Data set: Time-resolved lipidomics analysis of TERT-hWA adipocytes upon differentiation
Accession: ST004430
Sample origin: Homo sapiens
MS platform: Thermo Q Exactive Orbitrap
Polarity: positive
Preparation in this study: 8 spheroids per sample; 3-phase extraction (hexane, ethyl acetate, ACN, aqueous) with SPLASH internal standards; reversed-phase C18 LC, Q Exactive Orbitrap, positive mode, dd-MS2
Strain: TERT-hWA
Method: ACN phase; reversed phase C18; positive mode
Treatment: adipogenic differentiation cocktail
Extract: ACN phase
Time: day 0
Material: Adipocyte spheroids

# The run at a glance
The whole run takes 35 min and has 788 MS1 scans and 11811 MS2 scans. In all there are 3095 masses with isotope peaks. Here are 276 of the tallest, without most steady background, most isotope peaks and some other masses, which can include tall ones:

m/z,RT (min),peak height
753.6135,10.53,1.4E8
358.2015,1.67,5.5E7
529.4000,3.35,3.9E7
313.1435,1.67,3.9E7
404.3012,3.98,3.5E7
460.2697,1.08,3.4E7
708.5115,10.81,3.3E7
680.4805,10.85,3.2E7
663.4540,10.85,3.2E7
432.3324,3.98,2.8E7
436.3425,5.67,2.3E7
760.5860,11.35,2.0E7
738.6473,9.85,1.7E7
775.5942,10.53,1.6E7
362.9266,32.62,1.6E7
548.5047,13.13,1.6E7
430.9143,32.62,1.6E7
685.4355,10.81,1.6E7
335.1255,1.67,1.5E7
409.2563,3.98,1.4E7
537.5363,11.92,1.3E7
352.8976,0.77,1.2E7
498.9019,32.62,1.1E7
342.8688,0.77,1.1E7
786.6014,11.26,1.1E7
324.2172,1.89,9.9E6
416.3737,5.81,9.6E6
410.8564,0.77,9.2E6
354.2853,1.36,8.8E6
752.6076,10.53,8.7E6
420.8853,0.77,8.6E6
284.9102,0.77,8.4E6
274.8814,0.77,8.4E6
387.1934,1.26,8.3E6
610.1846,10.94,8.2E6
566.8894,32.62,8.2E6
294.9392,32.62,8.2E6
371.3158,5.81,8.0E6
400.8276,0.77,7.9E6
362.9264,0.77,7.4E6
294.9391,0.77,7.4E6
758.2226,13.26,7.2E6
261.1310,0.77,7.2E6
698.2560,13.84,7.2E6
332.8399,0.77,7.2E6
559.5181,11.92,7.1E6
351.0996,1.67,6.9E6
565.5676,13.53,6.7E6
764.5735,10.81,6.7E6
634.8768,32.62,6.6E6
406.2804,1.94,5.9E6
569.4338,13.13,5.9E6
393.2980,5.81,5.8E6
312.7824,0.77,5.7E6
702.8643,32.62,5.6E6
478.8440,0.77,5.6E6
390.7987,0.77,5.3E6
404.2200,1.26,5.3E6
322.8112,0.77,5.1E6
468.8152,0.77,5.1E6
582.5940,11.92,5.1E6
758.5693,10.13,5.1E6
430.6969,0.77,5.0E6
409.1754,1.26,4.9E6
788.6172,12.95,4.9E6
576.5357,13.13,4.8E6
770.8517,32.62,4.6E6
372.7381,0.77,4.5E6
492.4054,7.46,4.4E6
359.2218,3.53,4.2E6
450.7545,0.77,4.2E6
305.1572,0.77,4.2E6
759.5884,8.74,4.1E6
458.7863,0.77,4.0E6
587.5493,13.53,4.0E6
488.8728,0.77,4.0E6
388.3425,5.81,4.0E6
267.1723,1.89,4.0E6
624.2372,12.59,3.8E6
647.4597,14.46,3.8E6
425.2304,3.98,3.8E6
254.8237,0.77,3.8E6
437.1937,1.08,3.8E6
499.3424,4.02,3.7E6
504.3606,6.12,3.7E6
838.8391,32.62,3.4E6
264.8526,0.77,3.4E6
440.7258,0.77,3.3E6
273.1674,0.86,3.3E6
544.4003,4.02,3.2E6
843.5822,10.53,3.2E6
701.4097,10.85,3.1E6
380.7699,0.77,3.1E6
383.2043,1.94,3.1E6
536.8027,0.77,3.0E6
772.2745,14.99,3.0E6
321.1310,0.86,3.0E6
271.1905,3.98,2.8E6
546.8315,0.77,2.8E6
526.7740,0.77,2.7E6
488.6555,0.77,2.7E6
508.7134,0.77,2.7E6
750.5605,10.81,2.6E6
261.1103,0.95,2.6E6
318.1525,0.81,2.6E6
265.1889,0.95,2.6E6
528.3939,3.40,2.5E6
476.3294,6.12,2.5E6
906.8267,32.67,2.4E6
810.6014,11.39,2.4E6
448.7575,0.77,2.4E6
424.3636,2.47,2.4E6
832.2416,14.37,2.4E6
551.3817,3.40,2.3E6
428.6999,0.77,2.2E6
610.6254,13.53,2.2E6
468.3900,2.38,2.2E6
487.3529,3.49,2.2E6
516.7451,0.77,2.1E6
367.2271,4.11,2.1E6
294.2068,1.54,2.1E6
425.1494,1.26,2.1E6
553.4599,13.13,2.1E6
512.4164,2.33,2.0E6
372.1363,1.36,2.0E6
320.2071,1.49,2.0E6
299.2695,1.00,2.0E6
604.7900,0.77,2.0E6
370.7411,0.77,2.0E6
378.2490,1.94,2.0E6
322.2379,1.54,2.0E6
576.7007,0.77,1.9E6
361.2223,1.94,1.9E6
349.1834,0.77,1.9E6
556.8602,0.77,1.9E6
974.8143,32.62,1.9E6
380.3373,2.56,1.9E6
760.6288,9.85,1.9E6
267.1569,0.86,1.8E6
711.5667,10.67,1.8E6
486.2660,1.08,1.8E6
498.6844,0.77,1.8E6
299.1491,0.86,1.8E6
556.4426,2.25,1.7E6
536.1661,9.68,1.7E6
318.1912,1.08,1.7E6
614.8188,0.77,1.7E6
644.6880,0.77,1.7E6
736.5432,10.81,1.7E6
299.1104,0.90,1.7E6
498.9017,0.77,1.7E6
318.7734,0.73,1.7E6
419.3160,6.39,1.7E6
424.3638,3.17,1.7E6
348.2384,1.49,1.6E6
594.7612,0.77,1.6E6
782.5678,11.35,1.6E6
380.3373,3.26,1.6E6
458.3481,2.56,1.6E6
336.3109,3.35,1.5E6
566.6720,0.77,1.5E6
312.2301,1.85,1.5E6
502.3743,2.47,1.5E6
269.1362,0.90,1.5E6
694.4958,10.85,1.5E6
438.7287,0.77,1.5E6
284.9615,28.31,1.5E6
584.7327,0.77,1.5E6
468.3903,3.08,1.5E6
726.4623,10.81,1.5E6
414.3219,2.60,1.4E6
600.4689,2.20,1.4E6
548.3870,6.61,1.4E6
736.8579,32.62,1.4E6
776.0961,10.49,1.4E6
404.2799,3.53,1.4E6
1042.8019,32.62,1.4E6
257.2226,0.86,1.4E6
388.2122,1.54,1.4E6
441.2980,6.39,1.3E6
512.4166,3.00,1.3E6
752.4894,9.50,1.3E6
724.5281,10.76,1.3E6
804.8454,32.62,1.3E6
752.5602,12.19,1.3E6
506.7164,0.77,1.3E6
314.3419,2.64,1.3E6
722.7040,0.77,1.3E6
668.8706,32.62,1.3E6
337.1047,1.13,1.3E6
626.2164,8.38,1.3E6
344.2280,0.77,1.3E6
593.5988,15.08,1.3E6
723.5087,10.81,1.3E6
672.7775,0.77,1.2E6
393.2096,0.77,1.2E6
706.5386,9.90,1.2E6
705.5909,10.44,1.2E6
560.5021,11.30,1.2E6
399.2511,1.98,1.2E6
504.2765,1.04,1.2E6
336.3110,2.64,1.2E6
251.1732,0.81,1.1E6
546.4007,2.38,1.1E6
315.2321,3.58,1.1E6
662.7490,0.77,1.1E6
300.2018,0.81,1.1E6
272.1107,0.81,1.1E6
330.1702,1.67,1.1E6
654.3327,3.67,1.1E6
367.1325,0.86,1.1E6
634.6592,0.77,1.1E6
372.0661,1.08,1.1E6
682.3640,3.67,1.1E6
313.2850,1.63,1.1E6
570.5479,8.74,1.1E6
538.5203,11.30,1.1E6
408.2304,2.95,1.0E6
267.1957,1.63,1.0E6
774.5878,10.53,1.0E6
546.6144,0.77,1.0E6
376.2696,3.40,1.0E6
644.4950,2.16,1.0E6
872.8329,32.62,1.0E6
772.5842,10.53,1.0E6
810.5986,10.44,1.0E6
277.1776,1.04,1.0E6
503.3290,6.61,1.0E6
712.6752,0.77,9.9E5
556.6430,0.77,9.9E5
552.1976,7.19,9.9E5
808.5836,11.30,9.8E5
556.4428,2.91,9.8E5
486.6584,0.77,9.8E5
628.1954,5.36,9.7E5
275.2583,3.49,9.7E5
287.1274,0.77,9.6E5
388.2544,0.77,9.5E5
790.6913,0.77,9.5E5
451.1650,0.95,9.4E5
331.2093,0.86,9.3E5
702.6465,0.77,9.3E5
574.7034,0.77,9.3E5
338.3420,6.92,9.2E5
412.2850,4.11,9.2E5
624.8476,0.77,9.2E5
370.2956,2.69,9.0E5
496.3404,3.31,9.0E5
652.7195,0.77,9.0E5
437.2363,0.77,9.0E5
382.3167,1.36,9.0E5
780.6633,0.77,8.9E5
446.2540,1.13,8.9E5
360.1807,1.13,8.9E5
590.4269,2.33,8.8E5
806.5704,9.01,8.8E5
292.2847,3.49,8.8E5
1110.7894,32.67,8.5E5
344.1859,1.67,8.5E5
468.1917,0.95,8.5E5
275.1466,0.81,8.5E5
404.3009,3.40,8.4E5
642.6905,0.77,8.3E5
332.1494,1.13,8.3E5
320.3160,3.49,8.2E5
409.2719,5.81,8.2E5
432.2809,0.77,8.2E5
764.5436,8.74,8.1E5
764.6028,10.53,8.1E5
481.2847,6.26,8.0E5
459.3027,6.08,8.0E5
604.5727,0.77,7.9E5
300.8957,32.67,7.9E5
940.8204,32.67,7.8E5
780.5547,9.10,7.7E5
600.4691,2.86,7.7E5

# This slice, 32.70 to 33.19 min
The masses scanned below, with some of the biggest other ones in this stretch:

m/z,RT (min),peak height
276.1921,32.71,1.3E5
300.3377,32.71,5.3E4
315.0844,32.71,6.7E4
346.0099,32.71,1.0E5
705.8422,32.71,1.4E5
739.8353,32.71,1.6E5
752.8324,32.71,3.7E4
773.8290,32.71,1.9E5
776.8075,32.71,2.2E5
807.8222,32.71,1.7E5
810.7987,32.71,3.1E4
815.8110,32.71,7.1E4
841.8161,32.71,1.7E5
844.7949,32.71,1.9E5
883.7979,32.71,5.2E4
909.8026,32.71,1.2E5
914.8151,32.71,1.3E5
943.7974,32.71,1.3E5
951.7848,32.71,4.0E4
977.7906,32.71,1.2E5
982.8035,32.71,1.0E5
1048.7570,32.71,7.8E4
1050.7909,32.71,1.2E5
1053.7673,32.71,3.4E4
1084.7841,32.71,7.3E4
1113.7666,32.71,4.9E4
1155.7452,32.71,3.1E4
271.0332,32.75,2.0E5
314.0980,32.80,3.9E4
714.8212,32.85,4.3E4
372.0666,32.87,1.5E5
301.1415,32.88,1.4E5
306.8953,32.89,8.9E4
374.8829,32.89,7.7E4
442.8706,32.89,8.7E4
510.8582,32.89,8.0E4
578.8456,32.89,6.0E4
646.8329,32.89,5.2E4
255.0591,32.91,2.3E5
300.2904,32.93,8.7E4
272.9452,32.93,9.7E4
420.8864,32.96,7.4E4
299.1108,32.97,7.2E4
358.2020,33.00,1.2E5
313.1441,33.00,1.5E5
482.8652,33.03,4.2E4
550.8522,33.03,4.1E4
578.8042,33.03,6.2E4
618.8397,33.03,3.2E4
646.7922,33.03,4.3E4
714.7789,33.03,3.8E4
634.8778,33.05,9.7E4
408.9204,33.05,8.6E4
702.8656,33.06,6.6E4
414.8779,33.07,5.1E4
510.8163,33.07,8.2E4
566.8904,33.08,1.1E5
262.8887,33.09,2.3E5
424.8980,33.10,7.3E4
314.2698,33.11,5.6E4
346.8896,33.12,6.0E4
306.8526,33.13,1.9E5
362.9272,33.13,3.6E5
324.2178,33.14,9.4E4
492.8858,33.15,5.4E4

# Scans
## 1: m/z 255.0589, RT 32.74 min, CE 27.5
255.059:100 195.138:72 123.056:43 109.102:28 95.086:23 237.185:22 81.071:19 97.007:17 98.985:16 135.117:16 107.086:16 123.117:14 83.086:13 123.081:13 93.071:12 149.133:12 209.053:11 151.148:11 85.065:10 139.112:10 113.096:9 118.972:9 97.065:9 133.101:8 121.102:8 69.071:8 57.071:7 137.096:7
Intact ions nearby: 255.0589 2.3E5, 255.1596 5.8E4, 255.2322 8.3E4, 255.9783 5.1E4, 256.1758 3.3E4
Mass differences fit CH2O2 to 209.053. By mass alone: 123.056 C6H7N2O+.

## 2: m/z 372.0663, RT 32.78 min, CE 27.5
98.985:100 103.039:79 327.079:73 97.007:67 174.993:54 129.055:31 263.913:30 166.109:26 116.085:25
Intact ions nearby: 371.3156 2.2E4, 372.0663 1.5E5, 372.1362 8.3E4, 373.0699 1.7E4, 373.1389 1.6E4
By mass alone: 166.109 C7H12N5+, 129.055 C6H9O3+, 103.039 C4H7O3+.

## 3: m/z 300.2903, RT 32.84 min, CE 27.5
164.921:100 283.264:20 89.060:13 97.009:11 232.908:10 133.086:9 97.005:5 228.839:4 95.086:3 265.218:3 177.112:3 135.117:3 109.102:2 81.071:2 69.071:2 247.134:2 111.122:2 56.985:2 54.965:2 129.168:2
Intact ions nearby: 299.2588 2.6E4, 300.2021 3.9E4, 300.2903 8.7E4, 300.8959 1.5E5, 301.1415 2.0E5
Tentative composition C18H38NO2+. Some main peaks are unassigned, so the spectrum may be mixed. The spectrum may be mixed.

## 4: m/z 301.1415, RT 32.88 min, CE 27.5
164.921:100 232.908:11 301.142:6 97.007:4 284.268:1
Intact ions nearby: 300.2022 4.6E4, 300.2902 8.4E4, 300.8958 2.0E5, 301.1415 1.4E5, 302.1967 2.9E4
Composition C16H22NaO4+; not identified further. Another ion of the same compound would help confirm this. Some main peaks are unassigned, so the spectrum may be mixed. The spectrum may be mixed.

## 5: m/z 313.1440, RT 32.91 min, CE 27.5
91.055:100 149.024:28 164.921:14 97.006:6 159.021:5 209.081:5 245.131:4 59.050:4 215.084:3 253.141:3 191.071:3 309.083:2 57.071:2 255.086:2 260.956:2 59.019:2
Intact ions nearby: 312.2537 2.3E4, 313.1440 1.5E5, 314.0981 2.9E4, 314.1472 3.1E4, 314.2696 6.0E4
Likely Benzyl butyl phthalate, CCCCOC(=O)c1ccccc1C(=O)OCc1ccccc1 or a close isomer (C19H20O4, [M+H]+). (p = 0.81). Likely class: Benzene and substituted derivatives.
Peaks: 209.081 C11H13O4+; 149.024 C8H5O3+; 91.055 C7H7+

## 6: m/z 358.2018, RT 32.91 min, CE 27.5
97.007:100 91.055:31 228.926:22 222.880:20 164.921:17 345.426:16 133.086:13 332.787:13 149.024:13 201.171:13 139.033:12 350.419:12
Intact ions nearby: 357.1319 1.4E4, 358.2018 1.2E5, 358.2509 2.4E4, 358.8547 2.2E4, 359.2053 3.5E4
Tentative composition C21H28NO4+. This scan alone may not settle the call. Some main peaks are unassigned, so the spectrum may be mixed.

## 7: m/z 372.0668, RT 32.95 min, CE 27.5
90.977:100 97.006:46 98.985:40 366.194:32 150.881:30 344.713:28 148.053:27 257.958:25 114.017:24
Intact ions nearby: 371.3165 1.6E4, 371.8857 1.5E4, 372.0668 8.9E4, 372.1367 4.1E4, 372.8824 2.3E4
Likely inorganic or metal-containing ion. This scan alone may not settle the call. (p = 0.78) The spectrum may be mixed.

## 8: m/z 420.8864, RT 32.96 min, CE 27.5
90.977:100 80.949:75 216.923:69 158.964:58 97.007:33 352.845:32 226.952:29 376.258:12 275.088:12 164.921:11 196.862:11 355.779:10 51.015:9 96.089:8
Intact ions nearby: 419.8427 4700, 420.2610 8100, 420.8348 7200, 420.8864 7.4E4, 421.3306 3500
Likely inorganic or metal-containing ion. (p = 0.80)

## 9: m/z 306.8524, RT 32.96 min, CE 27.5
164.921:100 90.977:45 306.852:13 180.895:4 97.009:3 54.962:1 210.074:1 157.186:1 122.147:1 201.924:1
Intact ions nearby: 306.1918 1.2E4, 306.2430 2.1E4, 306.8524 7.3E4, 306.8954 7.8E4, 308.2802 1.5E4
Likely inorganic or metal-containing ion. (p = 0.80) The spectrum may be mixed.

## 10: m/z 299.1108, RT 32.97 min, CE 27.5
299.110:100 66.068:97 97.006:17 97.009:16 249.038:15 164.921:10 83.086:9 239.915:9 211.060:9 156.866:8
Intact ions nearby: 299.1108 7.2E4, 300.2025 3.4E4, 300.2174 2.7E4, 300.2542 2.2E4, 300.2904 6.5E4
Tentative composition C12H20NaO7+. This scan alone may not settle the call. The spectrum may be mixed.

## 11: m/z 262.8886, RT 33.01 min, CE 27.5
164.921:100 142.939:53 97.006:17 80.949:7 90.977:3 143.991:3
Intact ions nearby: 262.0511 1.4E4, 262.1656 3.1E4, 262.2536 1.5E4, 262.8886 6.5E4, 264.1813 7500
Likely inorganic or metal-containing ion. (p = 0.80)

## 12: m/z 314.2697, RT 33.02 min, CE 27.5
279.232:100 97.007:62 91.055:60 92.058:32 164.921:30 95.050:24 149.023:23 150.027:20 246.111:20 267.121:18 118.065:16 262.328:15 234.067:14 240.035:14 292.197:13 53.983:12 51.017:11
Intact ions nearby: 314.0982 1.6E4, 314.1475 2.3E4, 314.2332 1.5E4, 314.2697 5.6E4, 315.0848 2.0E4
A weak lead: FA 18:2;O, C18H32O3, [M+NH4]+. Some main peaks are unassigned, so the spectrum may be mixed. The spectrum may be mixed.

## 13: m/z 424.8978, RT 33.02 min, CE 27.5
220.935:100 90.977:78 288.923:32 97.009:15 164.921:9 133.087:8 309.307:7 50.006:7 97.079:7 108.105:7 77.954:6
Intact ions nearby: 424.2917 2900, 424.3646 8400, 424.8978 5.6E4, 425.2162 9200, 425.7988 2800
Likely inorganic or metal-containing ion. This scan alone may not settle the call. (p = 0.78)

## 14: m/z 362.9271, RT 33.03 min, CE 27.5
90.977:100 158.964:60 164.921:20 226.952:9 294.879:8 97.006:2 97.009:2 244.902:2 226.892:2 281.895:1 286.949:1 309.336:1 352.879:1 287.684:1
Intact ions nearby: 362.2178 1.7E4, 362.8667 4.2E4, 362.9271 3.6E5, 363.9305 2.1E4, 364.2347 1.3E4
Likely salt cluster ion. (p = 0.80)

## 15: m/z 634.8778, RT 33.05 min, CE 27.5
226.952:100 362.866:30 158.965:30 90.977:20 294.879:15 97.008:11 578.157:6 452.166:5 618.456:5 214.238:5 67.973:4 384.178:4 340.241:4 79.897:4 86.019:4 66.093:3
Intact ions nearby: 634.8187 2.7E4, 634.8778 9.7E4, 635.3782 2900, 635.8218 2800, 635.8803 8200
Likely salt cluster ion. (p = 0.80)

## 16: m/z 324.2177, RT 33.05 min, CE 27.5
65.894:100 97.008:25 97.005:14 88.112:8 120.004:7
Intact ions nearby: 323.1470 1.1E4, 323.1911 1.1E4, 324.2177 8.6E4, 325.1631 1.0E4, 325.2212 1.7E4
Composition C18H30NO4+; not identified further. This scan alone may not settle the call. Some main peaks are unassigned, so the spectrum may be mixed.

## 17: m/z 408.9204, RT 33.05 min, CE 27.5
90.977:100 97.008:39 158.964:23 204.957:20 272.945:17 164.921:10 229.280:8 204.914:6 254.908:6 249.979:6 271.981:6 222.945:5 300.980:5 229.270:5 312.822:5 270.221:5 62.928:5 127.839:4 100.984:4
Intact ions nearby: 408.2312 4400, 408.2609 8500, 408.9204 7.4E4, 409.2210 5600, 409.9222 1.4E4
Likely inorganic or metal-containing ion. (p = 0.80)

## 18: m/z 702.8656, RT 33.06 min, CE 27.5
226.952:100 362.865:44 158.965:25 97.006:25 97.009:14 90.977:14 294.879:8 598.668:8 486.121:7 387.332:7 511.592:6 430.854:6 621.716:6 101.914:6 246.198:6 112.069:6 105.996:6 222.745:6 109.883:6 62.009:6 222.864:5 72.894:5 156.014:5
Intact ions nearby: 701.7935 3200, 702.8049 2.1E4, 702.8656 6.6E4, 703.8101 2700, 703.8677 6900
Likely salt cluster ion. (p = 0.77)

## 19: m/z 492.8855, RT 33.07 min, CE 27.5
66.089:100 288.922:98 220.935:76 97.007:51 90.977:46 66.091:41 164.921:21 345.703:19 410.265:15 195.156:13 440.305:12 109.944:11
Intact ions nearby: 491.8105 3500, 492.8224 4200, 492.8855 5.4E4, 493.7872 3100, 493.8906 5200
Likely inorganic or metal-containing ion. (p = 0.80)

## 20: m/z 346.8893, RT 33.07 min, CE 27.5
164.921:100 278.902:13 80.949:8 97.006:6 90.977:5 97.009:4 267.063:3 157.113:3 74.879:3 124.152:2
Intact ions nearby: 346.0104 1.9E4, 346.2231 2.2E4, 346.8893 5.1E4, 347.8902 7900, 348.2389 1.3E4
Likely inorganic or metal-containing ion. (p = 0.80)

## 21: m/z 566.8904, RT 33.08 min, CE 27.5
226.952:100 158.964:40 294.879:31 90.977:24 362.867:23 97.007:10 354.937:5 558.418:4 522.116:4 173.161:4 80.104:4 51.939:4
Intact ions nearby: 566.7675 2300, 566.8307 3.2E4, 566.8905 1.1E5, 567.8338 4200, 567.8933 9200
Likely salt cluster ion. (p = 0.80)

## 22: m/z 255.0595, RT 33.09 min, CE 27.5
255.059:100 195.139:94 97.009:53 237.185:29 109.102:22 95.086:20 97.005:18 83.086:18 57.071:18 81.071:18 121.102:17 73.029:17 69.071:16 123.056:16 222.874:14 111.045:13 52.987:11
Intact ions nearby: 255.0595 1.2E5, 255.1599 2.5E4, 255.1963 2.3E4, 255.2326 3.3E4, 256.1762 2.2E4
By mass alone: 123.056 C6H7N2O+.

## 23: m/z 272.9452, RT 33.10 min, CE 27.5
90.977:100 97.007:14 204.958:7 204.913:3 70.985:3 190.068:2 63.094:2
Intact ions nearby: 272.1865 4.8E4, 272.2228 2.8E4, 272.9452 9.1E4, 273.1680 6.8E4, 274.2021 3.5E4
Likely inorganic or metal-containing ion. This scan alone may not settle the call. (p = 0.78) The spectrum may be mixed.

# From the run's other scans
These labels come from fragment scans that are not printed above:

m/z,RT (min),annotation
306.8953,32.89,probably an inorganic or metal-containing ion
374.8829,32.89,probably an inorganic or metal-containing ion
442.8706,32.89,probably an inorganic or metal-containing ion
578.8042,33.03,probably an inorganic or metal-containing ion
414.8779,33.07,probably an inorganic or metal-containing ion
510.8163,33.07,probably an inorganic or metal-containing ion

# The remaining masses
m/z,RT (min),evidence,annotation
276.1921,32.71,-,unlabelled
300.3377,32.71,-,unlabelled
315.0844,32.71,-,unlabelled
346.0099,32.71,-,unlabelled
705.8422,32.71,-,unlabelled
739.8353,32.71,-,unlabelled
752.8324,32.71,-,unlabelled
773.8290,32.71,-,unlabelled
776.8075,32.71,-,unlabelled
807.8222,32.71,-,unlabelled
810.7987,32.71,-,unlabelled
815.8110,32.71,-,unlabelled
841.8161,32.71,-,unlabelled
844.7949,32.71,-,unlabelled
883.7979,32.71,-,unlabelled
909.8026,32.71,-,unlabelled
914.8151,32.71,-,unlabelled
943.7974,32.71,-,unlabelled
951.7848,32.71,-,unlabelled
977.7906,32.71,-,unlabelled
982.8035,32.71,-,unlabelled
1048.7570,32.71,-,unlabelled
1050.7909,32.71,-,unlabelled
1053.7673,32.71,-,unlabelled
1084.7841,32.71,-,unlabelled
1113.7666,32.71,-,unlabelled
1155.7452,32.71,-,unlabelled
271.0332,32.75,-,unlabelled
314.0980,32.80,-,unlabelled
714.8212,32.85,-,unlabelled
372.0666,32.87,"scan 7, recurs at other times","probably an inorganic or metal-containing ion (perhaps background, or a peak's tail)"
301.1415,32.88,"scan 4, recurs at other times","probably C16H22NaO4+ (the spectrum may be mixed) (perhaps background, or a peak's tail)"
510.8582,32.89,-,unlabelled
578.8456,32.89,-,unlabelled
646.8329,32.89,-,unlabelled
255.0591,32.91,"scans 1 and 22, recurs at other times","unlabelled (perhaps background, or a peak's tail)"
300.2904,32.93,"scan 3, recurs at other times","tentatively C18H38NO2+ (the spectrum may be mixed) (perhaps background, or a peak's tail)"
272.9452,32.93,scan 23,probably an inorganic or metal-containing ion
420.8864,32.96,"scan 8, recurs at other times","probably an inorganic or metal-containing ion (perhaps background, or a peak's tail)"
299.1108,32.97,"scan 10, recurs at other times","tentatively C12H20NaO7+ (the spectrum may be mixed) (perhaps background, or a peak's tail)"
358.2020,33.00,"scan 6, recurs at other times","tentatively C21H28NO4+ (the spectrum may be mixed) (perhaps background, or a peak's tail)"
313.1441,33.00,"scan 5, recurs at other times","likely Benzyl butyl phthalate or an isomer, C19H20O4 [M+H]+, usually a lab contaminant (perhaps background, or a peak's tail)"
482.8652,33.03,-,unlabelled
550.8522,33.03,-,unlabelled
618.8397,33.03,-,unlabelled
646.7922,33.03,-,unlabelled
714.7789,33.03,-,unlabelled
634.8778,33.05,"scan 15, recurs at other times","probably a salt cluster ion (perhaps background, or a peak's tail)"
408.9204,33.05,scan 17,probably an inorganic or metal-containing ion
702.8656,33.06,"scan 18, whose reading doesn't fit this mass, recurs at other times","unlabelled (perhaps background, or a peak's tail)"
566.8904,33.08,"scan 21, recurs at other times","probably a salt cluster ion (perhaps background, or a peak's tail)"
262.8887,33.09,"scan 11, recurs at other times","probably an inorganic or metal-containing ion (perhaps background, or a peak's tail)"
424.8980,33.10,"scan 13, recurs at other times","probably an inorganic or metal-containing ion (perhaps background, or a peak's tail)"
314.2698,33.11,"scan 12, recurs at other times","tentatively FA 18:2;O, C18H32O3 [M+NH4]+ (the spectrum may be mixed) (perhaps background, or a peak's tail)"
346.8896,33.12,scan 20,probably an inorganic or metal-containing ion
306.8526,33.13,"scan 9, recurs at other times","probably an inorganic or metal-containing ion (perhaps background, or a peak's tail)"
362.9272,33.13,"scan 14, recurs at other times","probably a salt cluster ion (perhaps background, or a peak's tail)"
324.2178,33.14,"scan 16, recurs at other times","probably C18H30NO4+ (the spectrum may be mixed) (perhaps background, or a peak's tail)"
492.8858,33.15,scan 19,probably an inorganic or metal-containing ion